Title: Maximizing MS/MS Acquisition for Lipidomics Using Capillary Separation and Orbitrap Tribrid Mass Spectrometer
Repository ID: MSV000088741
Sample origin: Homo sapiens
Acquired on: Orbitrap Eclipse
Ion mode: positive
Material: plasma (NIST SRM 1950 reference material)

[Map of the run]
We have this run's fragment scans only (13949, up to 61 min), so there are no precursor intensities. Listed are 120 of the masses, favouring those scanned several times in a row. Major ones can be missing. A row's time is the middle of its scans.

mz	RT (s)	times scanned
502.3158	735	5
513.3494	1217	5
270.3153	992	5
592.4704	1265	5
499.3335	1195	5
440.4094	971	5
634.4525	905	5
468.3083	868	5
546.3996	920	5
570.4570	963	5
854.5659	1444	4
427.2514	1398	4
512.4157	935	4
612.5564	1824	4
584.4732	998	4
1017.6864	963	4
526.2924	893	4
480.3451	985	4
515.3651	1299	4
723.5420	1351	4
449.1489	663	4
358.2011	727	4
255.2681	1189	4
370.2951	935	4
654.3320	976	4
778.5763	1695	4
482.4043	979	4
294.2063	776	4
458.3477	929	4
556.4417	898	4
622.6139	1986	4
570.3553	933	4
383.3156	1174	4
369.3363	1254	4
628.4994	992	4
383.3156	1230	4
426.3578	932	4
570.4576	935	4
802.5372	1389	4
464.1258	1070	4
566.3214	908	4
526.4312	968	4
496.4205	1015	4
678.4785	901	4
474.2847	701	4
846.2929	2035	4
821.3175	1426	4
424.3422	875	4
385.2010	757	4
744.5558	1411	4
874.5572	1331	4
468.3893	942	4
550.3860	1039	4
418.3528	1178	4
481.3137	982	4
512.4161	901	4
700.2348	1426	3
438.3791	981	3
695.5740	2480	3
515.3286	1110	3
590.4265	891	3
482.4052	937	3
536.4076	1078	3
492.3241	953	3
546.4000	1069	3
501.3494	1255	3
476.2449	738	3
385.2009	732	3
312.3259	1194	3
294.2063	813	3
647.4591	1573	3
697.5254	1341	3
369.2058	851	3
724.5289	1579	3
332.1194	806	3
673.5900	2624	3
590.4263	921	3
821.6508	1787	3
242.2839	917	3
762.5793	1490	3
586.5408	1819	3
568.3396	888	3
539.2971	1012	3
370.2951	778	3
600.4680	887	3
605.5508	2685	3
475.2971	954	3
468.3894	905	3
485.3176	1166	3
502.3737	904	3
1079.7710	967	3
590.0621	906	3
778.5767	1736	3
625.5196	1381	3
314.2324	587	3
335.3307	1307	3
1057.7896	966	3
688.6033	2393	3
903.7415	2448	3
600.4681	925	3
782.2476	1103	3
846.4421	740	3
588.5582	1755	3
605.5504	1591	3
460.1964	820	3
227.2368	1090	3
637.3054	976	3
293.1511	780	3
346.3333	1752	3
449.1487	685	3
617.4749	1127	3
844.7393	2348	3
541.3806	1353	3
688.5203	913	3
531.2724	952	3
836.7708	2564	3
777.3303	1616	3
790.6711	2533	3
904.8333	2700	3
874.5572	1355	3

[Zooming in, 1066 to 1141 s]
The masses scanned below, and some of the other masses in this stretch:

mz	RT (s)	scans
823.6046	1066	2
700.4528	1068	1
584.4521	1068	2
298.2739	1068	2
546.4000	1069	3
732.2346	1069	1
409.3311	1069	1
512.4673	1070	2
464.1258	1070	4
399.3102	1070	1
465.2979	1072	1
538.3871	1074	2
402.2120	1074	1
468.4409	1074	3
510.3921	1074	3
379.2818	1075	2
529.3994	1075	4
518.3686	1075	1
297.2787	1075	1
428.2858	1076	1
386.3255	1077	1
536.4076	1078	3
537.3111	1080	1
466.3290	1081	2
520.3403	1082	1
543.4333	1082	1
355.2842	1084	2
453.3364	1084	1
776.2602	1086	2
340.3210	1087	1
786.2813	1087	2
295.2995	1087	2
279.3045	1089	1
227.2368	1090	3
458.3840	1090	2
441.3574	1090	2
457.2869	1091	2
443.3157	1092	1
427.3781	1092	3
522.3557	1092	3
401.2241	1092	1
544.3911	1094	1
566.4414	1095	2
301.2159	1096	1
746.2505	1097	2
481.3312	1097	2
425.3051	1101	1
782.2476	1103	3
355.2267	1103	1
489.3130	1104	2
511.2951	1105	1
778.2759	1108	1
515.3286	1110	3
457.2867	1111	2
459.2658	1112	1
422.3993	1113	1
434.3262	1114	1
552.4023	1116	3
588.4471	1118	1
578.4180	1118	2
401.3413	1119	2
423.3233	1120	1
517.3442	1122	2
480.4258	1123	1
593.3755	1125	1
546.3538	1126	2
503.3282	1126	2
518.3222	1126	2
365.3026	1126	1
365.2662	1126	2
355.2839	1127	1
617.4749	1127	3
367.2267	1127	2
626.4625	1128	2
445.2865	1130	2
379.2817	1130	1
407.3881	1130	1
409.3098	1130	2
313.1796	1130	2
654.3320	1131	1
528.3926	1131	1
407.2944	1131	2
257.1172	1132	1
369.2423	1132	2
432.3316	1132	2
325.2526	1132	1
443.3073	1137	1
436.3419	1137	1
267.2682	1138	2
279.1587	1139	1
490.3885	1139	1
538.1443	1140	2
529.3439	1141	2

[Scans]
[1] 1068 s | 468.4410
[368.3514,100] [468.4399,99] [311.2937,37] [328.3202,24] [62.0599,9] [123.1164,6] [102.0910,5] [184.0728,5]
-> Likely CCCCCCCCCCCCCCCCCC(=O)OCCN1C(C)(C)CC(O)CC1(C)C or a close isomer (C29H57NO3, [M+H]+).
Assigned peaks:
  62.0599: C2H8NO+
  102.0910: C5H12NO+
  123.1164: C9H15+
  311.2937: C20H39O2+ loss of C9H19NO
  328.3202: C20H42NO2+ loss of C9H16O
  368.3514: C23H46NO2+ loss of C6H12O
  468.4399: precursor

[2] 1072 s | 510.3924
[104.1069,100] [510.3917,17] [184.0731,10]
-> Likely the lipid LPC O-18:0 (C26H56NO6P, [M+H]+).
Assigned peaks:
  104.1069: C5H14NO+
  184.0731: C5H15NO4P+
  510.3917: precursor

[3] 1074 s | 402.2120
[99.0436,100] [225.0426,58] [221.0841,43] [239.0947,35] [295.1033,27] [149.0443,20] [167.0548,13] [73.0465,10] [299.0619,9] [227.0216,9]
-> Likely siloxane background ion.

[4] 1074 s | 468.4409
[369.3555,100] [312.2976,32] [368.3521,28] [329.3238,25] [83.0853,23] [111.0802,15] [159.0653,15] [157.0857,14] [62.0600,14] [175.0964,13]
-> The ion is C29H58NO3+. This scan alone may not settle the call. Some main peaks are unassigned, so the spectrum may be mixed.

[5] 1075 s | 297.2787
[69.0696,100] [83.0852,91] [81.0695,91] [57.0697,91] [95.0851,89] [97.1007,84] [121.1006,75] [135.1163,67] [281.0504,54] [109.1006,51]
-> A weak lead: FA 18:1 methyl ester, C19H36O2, [M+H]+.
Assigned peaks:
  57.0697: C4H9+
  69.0696: C5H9+
  81.0695: C6H9+
  83.0852: C6H11+
  95.0851: C7H11+
  97.1007: C7H13+
  109.1006: C8H13+ loss of C11H24O2
  121.1006: C9H13+
  135.1163: C10H15+

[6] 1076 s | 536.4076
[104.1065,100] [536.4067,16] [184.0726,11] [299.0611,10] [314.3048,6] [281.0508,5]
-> Ion C28H59NO6P+, likely [M+H]+ of C28H58NO6P; structure open. Likely class: Glycerophospholipids.
Assigned peaks:
  104.1065: C5H14NO+
  184.0726: C5H15NO4P+
  314.3048: C19H40NO2+
  536.4067: precursor

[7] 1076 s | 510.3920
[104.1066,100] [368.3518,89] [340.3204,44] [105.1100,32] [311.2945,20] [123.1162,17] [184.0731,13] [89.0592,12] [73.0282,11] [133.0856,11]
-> A weak lead: LPC O-18:0, C26H56NO6P, [M+H]+.
Assigned peaks:
  73.0282: C3H5O2+
  104.1066: C5H14NO+
  123.1162: C9H15+
  184.0731: C5H15NO4P+
  311.2945: C20H39O2+
  340.3204: C21H42NO2+
  368.3518: C23H46NO2+

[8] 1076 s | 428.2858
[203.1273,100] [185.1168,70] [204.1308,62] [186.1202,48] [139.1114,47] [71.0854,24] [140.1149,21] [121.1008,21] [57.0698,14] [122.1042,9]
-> Small ions: 139.1114 C9H15O+, 121.1008 C9H13+, 71.0854 C5H11+, 57.0698 C4H9+.

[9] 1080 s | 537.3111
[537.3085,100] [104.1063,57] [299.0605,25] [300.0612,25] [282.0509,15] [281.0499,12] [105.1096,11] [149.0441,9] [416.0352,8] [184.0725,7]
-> Small ions: 149.0441 C5H9O5+, 104.1063 C5H14NO+.

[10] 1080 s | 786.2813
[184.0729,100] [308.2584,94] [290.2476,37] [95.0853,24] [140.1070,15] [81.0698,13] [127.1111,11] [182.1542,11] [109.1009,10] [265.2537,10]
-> Small ions: 140.1070 C8H14NO+, 127.1111 C8H15O+, 109.1009 C8H13+, 95.0853 C7H11+, 81.0698 C6H9+.

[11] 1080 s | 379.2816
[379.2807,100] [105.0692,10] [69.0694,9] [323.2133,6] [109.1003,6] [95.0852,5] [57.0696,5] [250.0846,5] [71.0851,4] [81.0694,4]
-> [M+Na]+ of MG 18:1, C21H40O4. This ion alone may not settle the call.
Assigned peaks:
  57.0696: C4H9+
  69.0694: C5H9+
  71.0851: C5H11+
  81.0694: C6H9+
  95.0852: C7H11+
  105.0692: C8H9+
  109.1003: C8H13+
  379.2807: precursor

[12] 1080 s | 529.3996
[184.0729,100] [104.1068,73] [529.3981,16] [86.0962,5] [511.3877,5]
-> Formula only (level 4): ion C32H53N2O4+; adduct uncertain.
Assigned peaks:
  86.0962: C5H12N+
  104.1068: C5H14NO+
  511.3877: C32H51N2O3+ loss of H2O
  529.3981: precursor

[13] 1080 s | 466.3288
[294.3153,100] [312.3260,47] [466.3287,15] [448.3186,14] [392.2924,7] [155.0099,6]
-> Ion C23H49NO6P+, likely [M+H]+ of C23H48NO6P; structure open.
Assigned peaks:
  155.0099: C3H8O5P+
  294.3153: C20H40N+ loss of C3H9O6P
  312.3260: C20H42NO+ loss of C3H7O5P
  392.2924: C20H43NO4P+ loss of C3H6O2
  448.3186: C23H47NO5P+ loss of H2O
  466.3287: precursor

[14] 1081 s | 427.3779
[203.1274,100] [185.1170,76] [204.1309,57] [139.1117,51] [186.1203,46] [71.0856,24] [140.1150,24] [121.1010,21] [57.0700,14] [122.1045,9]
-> Ion C26H51O4+, likely [M+H]+ of C26H50O4; structure open.
Assigned peaks:
  57.0700: C4H9+
  71.0856: C5H11+
  121.1010: C9H13+
  139.1117: C9H15O+
  185.1170: C10H17O3+
  203.1274: C10H19O4+
Candidates for C26H50O4 [M+H]+, with the chance of each:
  bis (2ethylhexyl) sebacate, CCCCC(CC)COC(=O)CCCCCCCCC(=O)OCC(CC)CCCC, p=0.10
  Dioctyl sebacate, CCCCCCCCOC(=O)CCCCCCCCC(=O)OCCCCCCCC, p=0.10
  bis(6-methylheptyl) decanedioate, CC(C)CCCCCOC(=O)CCCCCCCCC(=O)OCCCCCC(C)C, p=0.03
  none of these, p=0.77

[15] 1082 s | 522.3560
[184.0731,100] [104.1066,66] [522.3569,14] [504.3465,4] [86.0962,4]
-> LPC 18:1, C26H52NO7P, [M+H]+; lysophosphatidylcholine by its class-specific fragments.
Assigned peaks:
  86.0962: C5H12N+
  104.1066: C5H14NO+
  184.0731: C5H15NO4P+
  522.3569: precursor

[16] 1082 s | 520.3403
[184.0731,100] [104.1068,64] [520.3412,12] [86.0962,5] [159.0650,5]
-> Fragments are those of a lysophosphatidylcholine. Mass fits LPC 18:2, C26H50NO7P, as [M+H]+. The chain is known only by its carbons and double bonds.
Assigned peaks:
  86.0962: C5H12N+
  104.1068: C5H14NO+
  159.0650: C7H11O4+
  184.0731: C5H15NO4P+
  520.3412: precursor

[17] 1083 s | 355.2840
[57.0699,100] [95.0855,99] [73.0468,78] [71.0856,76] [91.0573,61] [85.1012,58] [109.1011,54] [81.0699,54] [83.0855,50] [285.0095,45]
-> Ion C21H39O4+, likely [M+H]+ of C21H38O4; structure open.
Assigned peaks:
  57.0699: C4H9+
  71.0856: C5H11+
  81.0699: C6H9+
  83.0855: C6H11+
  85.1012: C6H13+
  95.0855: C7H11+
  109.1011: C8H13+

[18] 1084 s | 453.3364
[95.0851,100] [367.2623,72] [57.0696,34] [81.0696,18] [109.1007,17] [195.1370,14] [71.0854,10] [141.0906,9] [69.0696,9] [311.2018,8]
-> The ion is C30H45O3+.
Assigned peaks:
  57.0696: C4H9+
  69.0696: C5H9+
  71.0854: C5H11+
  81.0696: C6H9+
  95.0851: C7H11+
  109.1007: C8H13+
  141.0906: C8H13O2+
  195.1370: C12H19O2+
  367.2623: C25H35O2+ loss of C5H10O

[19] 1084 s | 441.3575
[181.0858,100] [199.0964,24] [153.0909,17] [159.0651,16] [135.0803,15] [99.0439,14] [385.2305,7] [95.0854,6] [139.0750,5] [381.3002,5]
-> Best ion formula, uncertain: C26H49O5+.
Assigned peaks:
  95.0854: C7H11+
  99.0439: C5H7O2+
  135.0803: C9H11O+
  139.0750: C8H11O2+
  153.0909: C9H13O2+
  159.0651: C7H11O4+
  181.0858: C10H13O3+
  199.0964: C10H15O4+
  381.3002: C23H41O4+ loss of C3H8O

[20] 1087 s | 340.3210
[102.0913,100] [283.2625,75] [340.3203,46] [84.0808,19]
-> The ion is C21H42NO2+.
Assigned peaks:
  84.0808: C5H10N+
  102.0913: C5H12NO+
  283.2625: C18H35O2+ loss of C3H7N
  340.3203: precursor

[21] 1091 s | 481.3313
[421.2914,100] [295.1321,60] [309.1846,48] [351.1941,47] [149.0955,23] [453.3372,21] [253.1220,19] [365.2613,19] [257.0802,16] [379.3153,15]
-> Small ions: 149.0955 C10H13O+.

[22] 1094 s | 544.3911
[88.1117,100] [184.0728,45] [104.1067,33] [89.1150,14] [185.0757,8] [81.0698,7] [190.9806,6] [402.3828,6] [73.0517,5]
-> Small ions: 104.1067 C5H14NO+, 88.1117 C5H14N+, 81.0698 C6H9+.

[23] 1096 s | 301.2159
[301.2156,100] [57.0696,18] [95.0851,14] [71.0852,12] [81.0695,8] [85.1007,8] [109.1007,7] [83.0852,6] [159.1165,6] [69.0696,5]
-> [M+H]+ of C20H28O2; best candidate, uncertain: dehydroabietic acid, CC(C)c1ccc2c(c1)CCC1C(C)(C(=O)O)CCCC21C.
Assigned peaks:
  57.0696: C4H9+
  69.0696: C5H9+
  71.0852: C5H11+
  81.0695: C6H9+
  83.0852: C6H11+
  85.1007: C6H13+
  95.0851: C7H11+
  109.1007: C8H13+ loss of C12H16O2
  159.1165: C12H15+ loss of C8H14O2
  301.2156: precursor
Candidates for C20H28O2 [M+H]+, with the chance of each:
  dehydroabietic acid, CC(C)c1ccc2c(c1)CCC1C(C)(C(=O)O)CCCC21C, p=0.64
  CC(C)c1ccc2c(c1)CCC1C(C)(OC=O)CCCC21C, p=0.07
  COC(=O)C1CCCC2(C)c3ccc(C(C)C)cc3CCC12, p=0.03
  none of these, p=0.26

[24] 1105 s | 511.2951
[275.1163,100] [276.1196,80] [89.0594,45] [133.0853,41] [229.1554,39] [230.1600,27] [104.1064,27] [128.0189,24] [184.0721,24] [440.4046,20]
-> The ion is C29H45NaO4P+. This ion alone may not settle the call.

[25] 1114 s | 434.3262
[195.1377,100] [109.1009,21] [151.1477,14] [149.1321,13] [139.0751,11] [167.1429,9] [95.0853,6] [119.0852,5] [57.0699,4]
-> The ion is C26H44NO4+.
Assigned peaks:
  57.0699: C4H9+
  95.0853: C7H11+
  109.1009: C8H13+
  119.0852: C9H11+
  139.0751: C8H11O2+
  149.1321: C11H17+
  151.1477: C11H19+
  167.1429: C11H19O+
  195.1377: C12H19O2+

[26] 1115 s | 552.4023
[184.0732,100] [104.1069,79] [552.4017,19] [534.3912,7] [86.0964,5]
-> Level 3: LPC 20:0 | C28H58NO7P | [M+H]+.
Assigned peaks:
  86.0964: C5H12N+
  104.1069: C5H14NO+
  184.0732: C5H15NO4P+
  534.3912: C28H57NO6P+ loss of H2O
  552.4017: precursor

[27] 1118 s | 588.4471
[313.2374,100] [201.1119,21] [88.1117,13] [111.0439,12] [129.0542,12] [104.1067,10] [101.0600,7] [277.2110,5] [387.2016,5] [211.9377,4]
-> Ion C32H62NO8+, likely [M+NH4]+ of C32H58O8; structure open.
Assigned peaks:
  101.0600: C5H9O2+
  111.0439: C6H7O2+
  129.0542: C6H9O3+
  201.1119: C10H17O4+
  313.2374: C18H33O4+

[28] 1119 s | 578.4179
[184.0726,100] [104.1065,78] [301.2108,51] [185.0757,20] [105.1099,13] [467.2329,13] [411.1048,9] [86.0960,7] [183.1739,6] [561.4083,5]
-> LPC 22:1, C30H60NO7P, [M+H]+; lysophosphatidylcholine by its class-specific fragments. The chain is known only by its carbons and double bonds.
Assigned peaks:
  86.0960: C5H12N+
  104.1065: C5H14NO+
  183.1739: C12H23O+
  184.0726: C5H15NO4P+

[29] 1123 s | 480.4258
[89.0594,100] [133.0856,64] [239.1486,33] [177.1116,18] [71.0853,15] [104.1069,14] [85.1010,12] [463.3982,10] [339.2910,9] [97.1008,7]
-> Ion C26H58NO6+, likely [M+NH4]+ of C26H54O6; structure open.
Assigned peaks:
  71.0853: C5H11+
  85.1010: C6H13+
  97.1008: C7H13+
  239.1486: C10H23O6+
  463.3982: C26H55O6+ loss of NH3
Candidates for C26H54O6 [M+NH4]+, with the chance of each:
  2-[2-[2-[2-(2-hexadecoxyethoxy)ethoxy]ethoxy]ethoxy]ethanol, CCCCCCCCCCCCCCCCOCCOCCOCCOCCOCCO, p=0.48
  none of these, p=0.52

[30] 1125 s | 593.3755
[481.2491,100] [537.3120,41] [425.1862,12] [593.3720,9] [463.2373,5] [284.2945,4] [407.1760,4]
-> Ranked ion formulas (unconfirmed): C27H53N4O10+ 0.09. Losses from the precursor: C4H8 to 537.3120.

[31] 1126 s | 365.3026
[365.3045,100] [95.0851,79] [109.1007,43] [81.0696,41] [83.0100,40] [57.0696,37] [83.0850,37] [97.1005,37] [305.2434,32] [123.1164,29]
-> Best ion formula, uncertain: C23H41O3+.
Assigned peaks:
  57.0696: C4H9+
  81.0696: C6H9+
  83.0850: C6H11+
  95.0851: C7H11+
  97.1005: C7H13+
  109.1007: C8H13+
  123.1164: C9H15+
  365.3045: precursor

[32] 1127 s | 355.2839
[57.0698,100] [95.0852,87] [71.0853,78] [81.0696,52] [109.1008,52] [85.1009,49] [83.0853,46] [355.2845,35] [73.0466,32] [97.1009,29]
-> The ion is C21H39O4+.
Assigned peaks:
  57.0698: C4H9+
  71.0853: C5H11+
  81.0696: C6H9+
  83.0853: C6H11+
  85.1009: C6H13+
  95.0852: C7H11+
  97.1009: C7H13+
  109.1008: C8H13+
  355.2845: precursor

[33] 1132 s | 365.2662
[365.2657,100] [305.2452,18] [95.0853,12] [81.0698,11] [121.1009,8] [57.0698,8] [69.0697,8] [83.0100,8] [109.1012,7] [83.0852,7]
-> Best ion formula, uncertain: C20H38NaO4+. This ion alone may not settle the call.
Assigned peaks:
  57.0698: C4H9+
  69.0697: C5H9+
  81.0698: C6H9+
  83.0100: C2H4NaO2+
  83.0852: C6H11+
  95.0853: C7H11+
  109.1012: C8H13+
  121.1009: C9H13+
  305.2452: C18H34NaO2+ loss of C2H4O2
  365.2657: precursor

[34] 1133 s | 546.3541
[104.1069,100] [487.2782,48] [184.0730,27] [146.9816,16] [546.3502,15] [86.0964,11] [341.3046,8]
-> Ion C26H54NNaO7P+, likely [M+Na]+ of C26H54NO7P; structure open.
Assigned peaks:
  86.0964: C5H12N+
  104.1069: C5H14NO+
  146.9816: C2H5NaO4P+
  341.3046: C21H41O3+
  487.2782: C23H45NaO7P+ loss of C3H9N
  546.3502: precursor

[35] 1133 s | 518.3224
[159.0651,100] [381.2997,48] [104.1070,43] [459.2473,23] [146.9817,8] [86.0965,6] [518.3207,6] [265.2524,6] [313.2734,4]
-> Likely the lipid LPC 16:0 (C24H50NO7P, [M+Na]+).
Assigned peaks:
  86.0965: C5H12N+
  104.1070: C5H14NO+
  146.9817: C2H5NaO4P+
  159.0651: C7H11O4+
  265.2524: C18H33O+
  313.2734: C19H37O3+
  381.2997: C23H41O4+
  459.2473: C21H41NaO7P+ loss of C3H9N
  518.3207: precursor

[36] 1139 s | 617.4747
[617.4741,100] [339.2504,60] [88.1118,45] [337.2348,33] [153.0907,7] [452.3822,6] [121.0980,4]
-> Best ion formula, uncertain: C36H66NaO6+. This scan alone may not settle the call.
Assigned peaks:
  153.0907: C9H13O2+
  337.2348: C18H34NaO4+
  339.2504: C18H36NaO4+
  617.4741: precursor

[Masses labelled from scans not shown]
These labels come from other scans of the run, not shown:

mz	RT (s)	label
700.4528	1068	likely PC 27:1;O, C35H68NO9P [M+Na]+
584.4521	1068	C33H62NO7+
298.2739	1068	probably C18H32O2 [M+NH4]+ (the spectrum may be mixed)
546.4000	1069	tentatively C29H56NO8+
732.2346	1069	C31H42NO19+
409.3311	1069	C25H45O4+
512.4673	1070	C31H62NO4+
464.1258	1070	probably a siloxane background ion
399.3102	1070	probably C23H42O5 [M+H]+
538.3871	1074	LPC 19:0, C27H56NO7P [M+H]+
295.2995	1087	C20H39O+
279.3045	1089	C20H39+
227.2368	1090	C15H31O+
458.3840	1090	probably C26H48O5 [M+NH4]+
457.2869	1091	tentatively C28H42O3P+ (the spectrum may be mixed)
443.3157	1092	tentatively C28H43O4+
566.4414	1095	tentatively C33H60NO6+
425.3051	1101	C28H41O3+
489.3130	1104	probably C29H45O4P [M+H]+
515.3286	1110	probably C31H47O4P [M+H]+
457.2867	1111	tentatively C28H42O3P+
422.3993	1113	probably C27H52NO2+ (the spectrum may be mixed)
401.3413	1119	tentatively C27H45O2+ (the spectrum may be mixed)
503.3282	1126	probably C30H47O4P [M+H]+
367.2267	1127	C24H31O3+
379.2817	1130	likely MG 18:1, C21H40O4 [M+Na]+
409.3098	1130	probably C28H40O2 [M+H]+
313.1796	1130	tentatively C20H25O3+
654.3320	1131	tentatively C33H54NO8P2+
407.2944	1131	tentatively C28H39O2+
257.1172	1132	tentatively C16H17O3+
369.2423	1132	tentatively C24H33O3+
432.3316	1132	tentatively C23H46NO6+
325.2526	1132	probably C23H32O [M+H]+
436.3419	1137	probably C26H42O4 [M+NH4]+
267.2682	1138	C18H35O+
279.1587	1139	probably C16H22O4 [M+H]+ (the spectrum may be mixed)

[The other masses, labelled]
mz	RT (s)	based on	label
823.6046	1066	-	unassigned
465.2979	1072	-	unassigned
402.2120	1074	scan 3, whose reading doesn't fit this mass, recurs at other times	unassigned (perhaps background, or a peak's tail)
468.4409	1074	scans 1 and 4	likely CCCCCCCCCCCCCCCCCC(=O)OCCN1C(C)(C)CC(O)CC1(C)C or an isomer, C29H57NO3 [M+H]+, usually a lab contaminant
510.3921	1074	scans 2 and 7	likely LPC O-18:0, C26H56NO6P [M+H]+
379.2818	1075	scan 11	likely MG 18:1, C21H40O4 [M+Na]+
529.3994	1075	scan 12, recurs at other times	C32H53N2O4+ (perhaps background, or a peak's tail)
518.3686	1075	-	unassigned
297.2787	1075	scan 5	tentatively FA 18:1 methyl ester, C19H36O2 [M+H]+
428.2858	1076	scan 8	unassigned
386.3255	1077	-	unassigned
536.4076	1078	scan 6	probably C28H58NO6P [M+H]+
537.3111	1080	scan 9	unassigned
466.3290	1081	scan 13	probably C23H48NO6P [M+H]+
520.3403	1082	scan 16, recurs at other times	LPC 18:2, C26H50NO7P [M+H]+ (perhaps background, or a peak's tail)
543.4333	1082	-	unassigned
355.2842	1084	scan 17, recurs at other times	probably C21H38O4 [M+H]+ (perhaps background, or a peak's tail)
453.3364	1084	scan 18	C30H45O3+
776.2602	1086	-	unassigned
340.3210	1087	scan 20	C21H42NO2+
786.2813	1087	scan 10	unassigned
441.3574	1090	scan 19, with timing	probably [M+H]+ of the molecule that gives 458.3840 (C26H48O5)
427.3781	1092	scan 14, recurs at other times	probably C26H50O4 [M+H]+ (perhaps background, or a peak's tail)
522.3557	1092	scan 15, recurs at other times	LPC 18:1, C26H52NO7P [M+H]+ (perhaps background, or a peak's tail)
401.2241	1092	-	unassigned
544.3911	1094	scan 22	unassigned
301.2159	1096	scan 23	tentatively dehydroabietic acid, C20H28O2 [M+H]+
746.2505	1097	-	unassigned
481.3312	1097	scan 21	unassigned
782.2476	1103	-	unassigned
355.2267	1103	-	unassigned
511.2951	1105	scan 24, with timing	probably [M+Na]+ of the molecule that gives 489.3130 (C29H45O4P)
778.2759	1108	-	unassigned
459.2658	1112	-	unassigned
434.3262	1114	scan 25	C26H44NO4+
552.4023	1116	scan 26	LPC 20:0, C28H58NO7P [M+H]+
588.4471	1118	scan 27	probably C32H58O8 [M+NH4]+
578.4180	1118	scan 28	LPC 22:1, C30H60NO7P [M+H]+
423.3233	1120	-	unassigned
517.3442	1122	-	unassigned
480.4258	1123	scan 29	probably C26H54O6 [M+NH4]+
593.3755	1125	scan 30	unassigned
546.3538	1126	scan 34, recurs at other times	probably C26H54NO7P [M+Na]+ (perhaps background, or a peak's tail)
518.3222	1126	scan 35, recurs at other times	likely LPC 16:0, C24H50NO7P [M+Na]+ (perhaps background, or a peak's tail)
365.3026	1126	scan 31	tentatively C23H41O3+
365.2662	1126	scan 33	tentatively C20H38NaO4+
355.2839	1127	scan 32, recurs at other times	C21H39O4+ (perhaps background, or a peak's tail)
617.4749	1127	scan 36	tentatively C36H66NaO6+
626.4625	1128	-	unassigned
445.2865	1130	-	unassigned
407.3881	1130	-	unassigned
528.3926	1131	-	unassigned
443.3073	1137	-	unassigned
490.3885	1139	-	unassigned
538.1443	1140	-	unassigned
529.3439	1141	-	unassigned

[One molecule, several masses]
- At 1090 s, 2 masses probably come from one molecule, C26H48O5: 458.3840 [M+NH4]+ and 441.3574 [M+H]+.
- At 1104 s, 2 masses probably come from one molecule, C29H45O4P: 489.3130 [M+H]+ and 511.2951 [M+Na]+.